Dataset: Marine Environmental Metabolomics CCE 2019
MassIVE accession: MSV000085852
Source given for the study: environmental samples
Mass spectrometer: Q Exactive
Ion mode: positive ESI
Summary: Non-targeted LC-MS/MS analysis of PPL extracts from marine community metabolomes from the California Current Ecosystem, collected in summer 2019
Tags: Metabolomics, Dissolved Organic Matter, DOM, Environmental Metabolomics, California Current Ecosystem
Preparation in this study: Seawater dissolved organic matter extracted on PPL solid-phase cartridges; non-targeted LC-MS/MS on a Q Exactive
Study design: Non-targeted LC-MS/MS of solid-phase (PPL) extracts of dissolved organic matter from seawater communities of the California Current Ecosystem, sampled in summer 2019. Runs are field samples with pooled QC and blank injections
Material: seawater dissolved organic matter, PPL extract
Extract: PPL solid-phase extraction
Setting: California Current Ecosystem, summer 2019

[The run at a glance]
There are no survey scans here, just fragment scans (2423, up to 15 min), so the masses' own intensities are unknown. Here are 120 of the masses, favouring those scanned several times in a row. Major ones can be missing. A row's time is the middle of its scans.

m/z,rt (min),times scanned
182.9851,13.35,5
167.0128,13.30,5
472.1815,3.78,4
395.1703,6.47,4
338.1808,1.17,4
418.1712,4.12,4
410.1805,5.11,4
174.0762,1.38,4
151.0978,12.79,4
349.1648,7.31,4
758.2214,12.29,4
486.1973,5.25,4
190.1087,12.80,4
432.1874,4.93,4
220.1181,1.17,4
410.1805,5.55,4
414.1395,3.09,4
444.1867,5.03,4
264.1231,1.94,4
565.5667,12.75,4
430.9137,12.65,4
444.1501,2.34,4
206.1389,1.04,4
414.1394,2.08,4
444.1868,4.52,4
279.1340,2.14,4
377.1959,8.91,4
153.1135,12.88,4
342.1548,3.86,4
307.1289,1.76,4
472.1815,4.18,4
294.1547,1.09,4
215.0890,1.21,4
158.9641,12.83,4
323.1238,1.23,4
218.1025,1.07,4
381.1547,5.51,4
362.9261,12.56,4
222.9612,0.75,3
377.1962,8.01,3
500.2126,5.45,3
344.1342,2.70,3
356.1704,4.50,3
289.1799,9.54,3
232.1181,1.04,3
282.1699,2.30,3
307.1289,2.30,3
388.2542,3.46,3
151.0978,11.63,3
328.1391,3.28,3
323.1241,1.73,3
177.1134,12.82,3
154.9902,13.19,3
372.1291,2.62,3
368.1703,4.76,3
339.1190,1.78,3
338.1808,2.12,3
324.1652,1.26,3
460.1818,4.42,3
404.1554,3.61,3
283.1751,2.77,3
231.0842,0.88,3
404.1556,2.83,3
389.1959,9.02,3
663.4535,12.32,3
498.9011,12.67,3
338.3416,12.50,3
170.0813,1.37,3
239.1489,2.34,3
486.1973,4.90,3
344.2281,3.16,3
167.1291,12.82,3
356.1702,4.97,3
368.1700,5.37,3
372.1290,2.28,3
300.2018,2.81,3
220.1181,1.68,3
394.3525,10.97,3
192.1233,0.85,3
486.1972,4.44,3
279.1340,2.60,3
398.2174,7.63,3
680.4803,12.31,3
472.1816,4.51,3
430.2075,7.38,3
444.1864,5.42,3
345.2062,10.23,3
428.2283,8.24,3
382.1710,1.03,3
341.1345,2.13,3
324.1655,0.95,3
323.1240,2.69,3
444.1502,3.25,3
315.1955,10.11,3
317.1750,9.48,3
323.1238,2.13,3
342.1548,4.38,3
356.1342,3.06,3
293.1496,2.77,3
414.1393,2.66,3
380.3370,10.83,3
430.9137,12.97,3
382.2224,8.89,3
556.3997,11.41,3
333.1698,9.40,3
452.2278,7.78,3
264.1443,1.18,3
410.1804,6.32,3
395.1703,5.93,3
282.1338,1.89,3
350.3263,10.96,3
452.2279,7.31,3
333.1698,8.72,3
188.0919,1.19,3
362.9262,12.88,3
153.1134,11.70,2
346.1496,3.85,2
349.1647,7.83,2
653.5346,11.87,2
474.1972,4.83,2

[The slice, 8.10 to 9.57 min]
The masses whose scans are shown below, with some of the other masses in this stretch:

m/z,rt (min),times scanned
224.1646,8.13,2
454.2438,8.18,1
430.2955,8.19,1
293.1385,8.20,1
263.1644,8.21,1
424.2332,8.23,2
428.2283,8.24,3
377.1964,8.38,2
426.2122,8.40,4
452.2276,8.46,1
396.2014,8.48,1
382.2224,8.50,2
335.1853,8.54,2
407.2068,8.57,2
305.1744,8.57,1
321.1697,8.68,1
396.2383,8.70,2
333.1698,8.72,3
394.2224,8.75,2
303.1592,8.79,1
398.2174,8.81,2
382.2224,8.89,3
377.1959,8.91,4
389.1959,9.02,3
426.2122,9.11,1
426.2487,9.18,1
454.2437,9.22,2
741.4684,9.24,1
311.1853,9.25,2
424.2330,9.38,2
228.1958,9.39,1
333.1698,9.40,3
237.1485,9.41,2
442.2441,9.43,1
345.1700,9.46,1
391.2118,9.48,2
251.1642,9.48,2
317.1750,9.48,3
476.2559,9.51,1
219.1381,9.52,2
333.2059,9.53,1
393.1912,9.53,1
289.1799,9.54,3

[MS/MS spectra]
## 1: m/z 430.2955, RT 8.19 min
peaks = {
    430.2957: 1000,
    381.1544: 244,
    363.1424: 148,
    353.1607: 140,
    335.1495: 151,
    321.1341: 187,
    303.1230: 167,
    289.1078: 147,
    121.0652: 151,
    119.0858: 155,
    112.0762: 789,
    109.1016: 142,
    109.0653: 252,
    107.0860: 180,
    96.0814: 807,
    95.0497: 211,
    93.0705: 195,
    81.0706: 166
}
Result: Composition C26H40NO4+; not identified further. Likely class: Prenol lipids.
Peaks:
- 81.0706 C6H9+
- 93.0705 C7H9+
- 95.0497 C6H7O+
- 96.0814 C6H10N+
- 107.0860 C8H11+
- 109.0653 C7H9O+
- 109.1016 C8H13+
- 112.0762 C6H10NO+
- 119.0858 C9H11+
- 121.0652 C8H9O+
- 430.2957 C26H40NO4+ precursor

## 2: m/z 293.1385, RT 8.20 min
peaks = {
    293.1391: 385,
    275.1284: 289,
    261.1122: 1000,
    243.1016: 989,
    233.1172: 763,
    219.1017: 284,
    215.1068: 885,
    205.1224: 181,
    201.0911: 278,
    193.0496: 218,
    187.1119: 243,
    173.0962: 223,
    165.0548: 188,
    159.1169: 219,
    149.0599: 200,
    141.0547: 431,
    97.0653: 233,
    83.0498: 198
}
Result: Composition C16H21O5+; not identified further.
Peaks:
- 83.0498 C5H7O+
- 97.0653 C6H9O+
- 141.0547 C7H9O3+
- 149.0599 C9H9O2+
- 159.1169 C12H15+
- 165.0548 C9H9O3+
- 187.1119 C13H15O+
- 193.0496 C10H9O4+
- 201.0911 C13H13O2+
- 205.1224 C13H17O2+
- 215.1068 C14H15O2+
- 219.1017 C13H15O3+
- 233.1172 C14H17O3+
- 243.1016 C15H15O3+
- 261.1122 C15H17O4+
- 275.1284 C16H19O4+
- 293.1391 C16H21O5+ precursor

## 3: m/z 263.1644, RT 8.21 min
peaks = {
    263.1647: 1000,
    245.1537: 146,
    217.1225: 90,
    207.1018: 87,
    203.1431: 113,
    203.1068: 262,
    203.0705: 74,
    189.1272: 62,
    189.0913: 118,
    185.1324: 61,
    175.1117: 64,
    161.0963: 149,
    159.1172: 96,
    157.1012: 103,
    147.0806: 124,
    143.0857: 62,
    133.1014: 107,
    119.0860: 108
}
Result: Composition C16H23O3+; not identified further.
Peaks:
- 119.0860 C9H11+
- 133.1014 C10H13+
- 143.0857 C11H11+
- 147.0806 C10H11O+
- 157.1012 C12H13+
- 159.1172 C12H15+
- 161.0963 C11H13O+
- 175.1117 C12H15O+
- 185.1324 C14H17+
- 189.0913 C12H13O2+
- 189.1272 C13H17O+
- 203.1068 C13H15O2+
- 203.1431 C14H19O+
- 207.1018 C12H15O3+
- 217.1225 C14H17O2+
- 245.1537 C16H21O2+
- 263.1647 C16H23O3+ precursor

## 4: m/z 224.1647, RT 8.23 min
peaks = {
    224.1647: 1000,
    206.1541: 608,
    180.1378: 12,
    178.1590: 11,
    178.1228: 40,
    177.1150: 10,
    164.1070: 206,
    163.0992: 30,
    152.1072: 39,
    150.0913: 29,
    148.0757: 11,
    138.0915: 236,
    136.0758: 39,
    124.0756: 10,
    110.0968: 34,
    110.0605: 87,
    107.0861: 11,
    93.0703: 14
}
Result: Composition C13H22NO2+; not identified further.
Peaks:
- 110.0605 C6H8NO+
- 110.0968 C7H12N+
- 136.0758 C8H10NO+
- 138.0915 C8H12NO+
- 150.0913 C9H12NO+
- 152.1072 C9H14NO+
- 164.1070 C10H14NO+
- 178.1228 C11H16NO+
- 206.1541 C13H20NO+
- 224.1647 C13H22NO2+ precursor

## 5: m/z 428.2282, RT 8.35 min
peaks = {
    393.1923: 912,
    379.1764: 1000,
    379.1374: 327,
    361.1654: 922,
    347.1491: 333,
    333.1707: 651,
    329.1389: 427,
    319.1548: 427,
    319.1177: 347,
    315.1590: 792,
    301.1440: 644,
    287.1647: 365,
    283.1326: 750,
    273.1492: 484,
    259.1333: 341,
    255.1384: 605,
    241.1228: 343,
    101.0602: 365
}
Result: Likely formula C21H30O8 ([M+NH4]+, ion C21H34NO8+).
Peaks:
- 101.0602 C5H9O2+
- 287.1647 C18H23O3+
- 301.1440 C18H21O4+
- 319.1548 C18H23O5+
- 329.1389 C19H21O5+
- 333.1707 C19H25O5+
- 347.1491 C19H23O6+
- 361.1654 C20H25O6+
- 379.1764 C20H27O7+
- 393.1923 C21H29O7+

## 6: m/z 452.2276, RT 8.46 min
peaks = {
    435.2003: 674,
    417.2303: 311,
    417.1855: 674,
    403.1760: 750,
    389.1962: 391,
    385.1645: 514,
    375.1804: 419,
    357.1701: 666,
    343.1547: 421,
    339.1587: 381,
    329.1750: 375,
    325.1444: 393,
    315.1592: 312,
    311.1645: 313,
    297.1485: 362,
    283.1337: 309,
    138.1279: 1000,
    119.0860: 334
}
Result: Composition C23H34NO8+; not identified further. Likely class: Prenol lipids.
Peaks:
- 119.0860 C9H11+
- 311.1645 C20H23O3+
- 315.1592 C19H23O4+
- 325.1444 C20H21O4+
- 329.1750 C20H25O4+
- 343.1547 C20H23O5+
- 357.1701 C21H25O5+
- 375.1804 C21H27O6+
- 389.1962 C22H29O6+
- 403.1760 C22H27O7+

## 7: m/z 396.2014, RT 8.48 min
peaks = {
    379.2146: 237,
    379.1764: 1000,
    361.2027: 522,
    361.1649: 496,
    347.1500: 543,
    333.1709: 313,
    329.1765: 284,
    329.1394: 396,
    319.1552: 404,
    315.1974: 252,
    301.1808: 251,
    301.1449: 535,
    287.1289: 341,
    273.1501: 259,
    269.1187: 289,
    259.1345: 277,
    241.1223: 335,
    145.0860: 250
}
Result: Likely formula C20H26O7 ([M+NH4]+, ion C20H30NO7+).
Peaks:
- 145.0860 C7H13O3+
- 259.1345 C16H19O3+
- 269.1187 C17H17O3+
- 273.1501 C17H21O3+
- 287.1289 C17H19O4+
- 301.1449 C18H21O4+
- 301.1808 C19H25O3+
- 319.1552 C18H23O5+
- 329.1394 C19H21O5+
- 333.1709 C19H25O5+
- 347.1500 C19H23O6+
- 361.1649 C20H25O6+
- 379.1764 C20H27O7+

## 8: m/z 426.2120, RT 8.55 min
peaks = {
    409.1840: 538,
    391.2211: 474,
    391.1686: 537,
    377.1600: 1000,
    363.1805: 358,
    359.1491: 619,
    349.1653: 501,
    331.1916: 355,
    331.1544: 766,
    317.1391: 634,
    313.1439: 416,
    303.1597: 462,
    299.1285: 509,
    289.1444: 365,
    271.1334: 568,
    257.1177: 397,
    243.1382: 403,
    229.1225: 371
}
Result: Likely formula C21H28O8 ([M+NH4]+, ion C21H32NO8+).
Peaks:
- 229.1225 C15H17O2+
- 243.1382 C16H19O2+
- 289.1444 C17H21O4+
- 299.1285 C18H19O4+
- 303.1597 C18H23O4+
- 313.1439 C19H21O4+
- 317.1391 C18H21O5+
- 331.1544 C19H23O5+
- 331.1916 C20H27O4+
- 349.1653 C19H25O6+
- 359.1491 C20H23O6+
- 363.1805 C20H27O6+
- 377.1600 C20H25O7+

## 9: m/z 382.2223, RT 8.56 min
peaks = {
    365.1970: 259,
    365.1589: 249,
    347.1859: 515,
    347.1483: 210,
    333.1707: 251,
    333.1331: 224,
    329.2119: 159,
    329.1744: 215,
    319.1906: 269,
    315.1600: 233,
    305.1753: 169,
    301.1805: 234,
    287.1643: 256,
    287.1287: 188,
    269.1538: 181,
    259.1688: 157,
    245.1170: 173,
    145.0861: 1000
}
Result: Likely formula C20H28O6 ([M+NH4]+, ion C20H32NO6+).
Peaks:
- 145.0861 C7H13O3+
- 269.1538 C18H21O2+
- 287.1287 C17H19O4+
- 287.1643 C18H23O3+
- 301.1805 C19H25O3+
- 305.1753 C18H25O4+
- 315.1600 C19H23O4+
- 319.1906 C19H27O4+
- 333.1707 C19H25O5+
- 347.1859 C20H27O5+
- 365.1970 C20H29O6+

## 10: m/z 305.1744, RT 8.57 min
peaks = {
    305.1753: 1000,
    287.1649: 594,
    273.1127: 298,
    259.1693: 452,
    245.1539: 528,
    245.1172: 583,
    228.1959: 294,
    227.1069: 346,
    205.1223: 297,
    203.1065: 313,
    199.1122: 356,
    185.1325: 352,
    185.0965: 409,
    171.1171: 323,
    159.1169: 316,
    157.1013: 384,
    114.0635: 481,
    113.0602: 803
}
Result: Composition C18H25O4+; not identified further.
Peaks:
- 113.0602 C6H9O2+
- 157.1013 C12H13+
- 159.1169 C12H15+
- 171.1171 C13H15+
- 185.0965 C13H13O+
- 185.1325 C14H17+
- 199.1122 C14H15O+
- 203.1065 C13H15O2+
- 205.1223 C13H17O2+
- 227.1069 C15H15O2+
- 245.1172 C15H17O3+
- 245.1539 C16H21O2+
- 259.1693 C17H23O2+
- 287.1649 C18H23O3+
- 305.1753 C18H25O4+ precursor

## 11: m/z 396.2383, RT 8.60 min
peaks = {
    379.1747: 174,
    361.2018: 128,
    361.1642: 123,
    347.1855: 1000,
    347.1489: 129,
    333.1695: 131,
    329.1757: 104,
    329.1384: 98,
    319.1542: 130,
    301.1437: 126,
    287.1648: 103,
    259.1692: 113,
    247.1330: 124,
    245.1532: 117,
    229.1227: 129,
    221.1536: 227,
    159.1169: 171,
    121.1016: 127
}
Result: Likely formula C21H30O6 ([M+NH4]+, ion C21H34NO6+).
Peaks:
- 121.1016 C9H13+
- 159.1169 C12H15+
- 221.1536 C14H21O2+
- 247.1330 C15H19O3+
- 287.1648 C18H23O3+
- 301.1437 C18H21O4+
- 319.1542 C18H23O5+
- 329.1757 C20H25O4+
- 347.1855 C20H27O5+
- 361.2018 C21H29O5+

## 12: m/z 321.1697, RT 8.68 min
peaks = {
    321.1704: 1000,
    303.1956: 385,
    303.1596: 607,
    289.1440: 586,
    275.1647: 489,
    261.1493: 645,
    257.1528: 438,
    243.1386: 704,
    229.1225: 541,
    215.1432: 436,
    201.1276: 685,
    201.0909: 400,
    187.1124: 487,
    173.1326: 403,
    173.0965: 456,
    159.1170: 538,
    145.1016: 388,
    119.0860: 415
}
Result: Composition C18H25O5+; not identified further.
Peaks:
- 119.0860 C9H11+
- 145.1016 C11H13+
- 159.1170 C12H15+
- 173.1326 C13H17+
- 187.1124 C13H15O+
- 201.0909 C13H13O2+
- 201.1276 C14H17O+
- 215.1432 C15H19O+
- 229.1225 C15H17O2+
- 243.1386 C16H19O2+
- 261.1493 C16H21O3+
- 275.1647 C17H23O3+
- 289.1440 C17H21O4+
- 303.1596 C18H23O4+
- 321.1704 C18H25O5+ precursor

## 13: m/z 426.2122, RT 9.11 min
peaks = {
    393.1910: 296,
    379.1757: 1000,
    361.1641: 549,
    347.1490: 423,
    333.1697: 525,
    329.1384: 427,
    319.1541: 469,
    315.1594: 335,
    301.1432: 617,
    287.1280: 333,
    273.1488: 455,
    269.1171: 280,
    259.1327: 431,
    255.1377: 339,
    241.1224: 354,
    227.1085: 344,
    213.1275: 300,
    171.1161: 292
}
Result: Tentative composition C21H32NO8+.
Peaks:
- 213.1275 C15H17O+
- 227.1085 C15H15O2+
- 273.1488 C17H21O3+
- 315.1594 C19H23O4+
- 319.1541 C18H23O5+
- 379.1757 C20H27O7+

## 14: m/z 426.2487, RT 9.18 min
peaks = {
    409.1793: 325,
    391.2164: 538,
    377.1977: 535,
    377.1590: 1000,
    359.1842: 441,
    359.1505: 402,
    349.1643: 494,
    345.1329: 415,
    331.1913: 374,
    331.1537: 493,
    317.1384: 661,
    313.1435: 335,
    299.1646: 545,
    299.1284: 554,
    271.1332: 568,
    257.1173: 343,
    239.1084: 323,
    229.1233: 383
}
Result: Likely formula C22H32O7 ([M+NH4]+, ion C22H36NO7+).

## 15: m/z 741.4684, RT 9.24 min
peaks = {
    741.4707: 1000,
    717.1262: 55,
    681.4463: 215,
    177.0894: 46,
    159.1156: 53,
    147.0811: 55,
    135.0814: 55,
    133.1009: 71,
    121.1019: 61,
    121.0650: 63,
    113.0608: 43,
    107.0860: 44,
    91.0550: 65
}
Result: Small ions: 135.0814 C9H11O+, 121.1019 C9H13+, 121.0650 C8H9O+, 107.0860 C8H11+, 91.0550 C7H7+.

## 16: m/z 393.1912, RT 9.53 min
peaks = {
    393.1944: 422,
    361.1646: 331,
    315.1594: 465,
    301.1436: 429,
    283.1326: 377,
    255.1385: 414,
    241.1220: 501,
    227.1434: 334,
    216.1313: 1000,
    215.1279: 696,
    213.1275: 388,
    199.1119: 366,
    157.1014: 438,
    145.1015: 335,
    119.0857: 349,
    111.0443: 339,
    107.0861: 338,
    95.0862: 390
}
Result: Tentative composition C21H29O7+.
Peaks:
- 95.0862 C7H11+
- 107.0861 C8H11+
- 111.0443 C6H7O2+
- 119.0857 C9H11+
- 145.1015 C11H13+
- 157.1014 C12H13+
- 199.1119 C14H15O+
- 213.1275 C15H17O+
- 215.1279 C11H19O4+
- 227.1434 C16H19O+
- 255.1385 C17H19O2+
- 301.1436 C18H21O4+
- 315.1594 C19H23O4+
- 393.1944 C21H29O7+ precursor

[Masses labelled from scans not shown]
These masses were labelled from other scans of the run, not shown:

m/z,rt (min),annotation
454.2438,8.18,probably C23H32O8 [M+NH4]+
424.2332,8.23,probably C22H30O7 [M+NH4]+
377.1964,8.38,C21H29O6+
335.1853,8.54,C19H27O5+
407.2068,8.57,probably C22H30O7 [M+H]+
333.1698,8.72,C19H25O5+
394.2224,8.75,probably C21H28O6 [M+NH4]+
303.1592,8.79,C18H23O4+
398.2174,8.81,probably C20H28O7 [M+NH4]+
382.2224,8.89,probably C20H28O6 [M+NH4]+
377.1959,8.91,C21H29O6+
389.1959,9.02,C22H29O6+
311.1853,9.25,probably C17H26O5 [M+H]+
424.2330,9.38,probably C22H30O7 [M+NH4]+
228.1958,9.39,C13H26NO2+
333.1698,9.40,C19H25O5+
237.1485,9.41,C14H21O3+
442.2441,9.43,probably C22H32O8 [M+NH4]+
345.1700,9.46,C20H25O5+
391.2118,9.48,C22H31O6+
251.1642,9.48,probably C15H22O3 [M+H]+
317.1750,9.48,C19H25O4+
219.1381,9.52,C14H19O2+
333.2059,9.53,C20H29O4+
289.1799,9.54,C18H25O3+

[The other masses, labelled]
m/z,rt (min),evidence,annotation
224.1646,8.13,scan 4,C13H22NO2+
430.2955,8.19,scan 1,C26H40NO4+
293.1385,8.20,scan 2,C16H21O5+
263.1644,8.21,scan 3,C16H23O3+
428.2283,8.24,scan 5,probably C21H30O8 [M+NH4]+
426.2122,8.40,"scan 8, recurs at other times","probably C21H28O8 [M+NH4]+ (perhaps background, or a peak's tail)"
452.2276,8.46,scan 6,C23H34NO8+
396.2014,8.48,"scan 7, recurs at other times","probably C20H26O7 [M+NH4]+ (perhaps background, or a peak's tail)"
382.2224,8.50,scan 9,probably C20H28O6 [M+NH4]+
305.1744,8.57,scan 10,C18H25O4+
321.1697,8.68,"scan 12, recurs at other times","C18H25O5+ (perhaps background, or a peak's tail)"
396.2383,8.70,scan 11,probably C21H30O6 [M+NH4]+
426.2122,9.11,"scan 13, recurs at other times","tentatively C21H32NO8+ (perhaps background, or a peak's tail)"
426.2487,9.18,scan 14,probably C22H32O7 [M+NH4]+
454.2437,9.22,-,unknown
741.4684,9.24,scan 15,unknown
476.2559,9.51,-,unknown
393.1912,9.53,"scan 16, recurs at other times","tentatively C21H29O7+ (perhaps background, or a peak's tail)"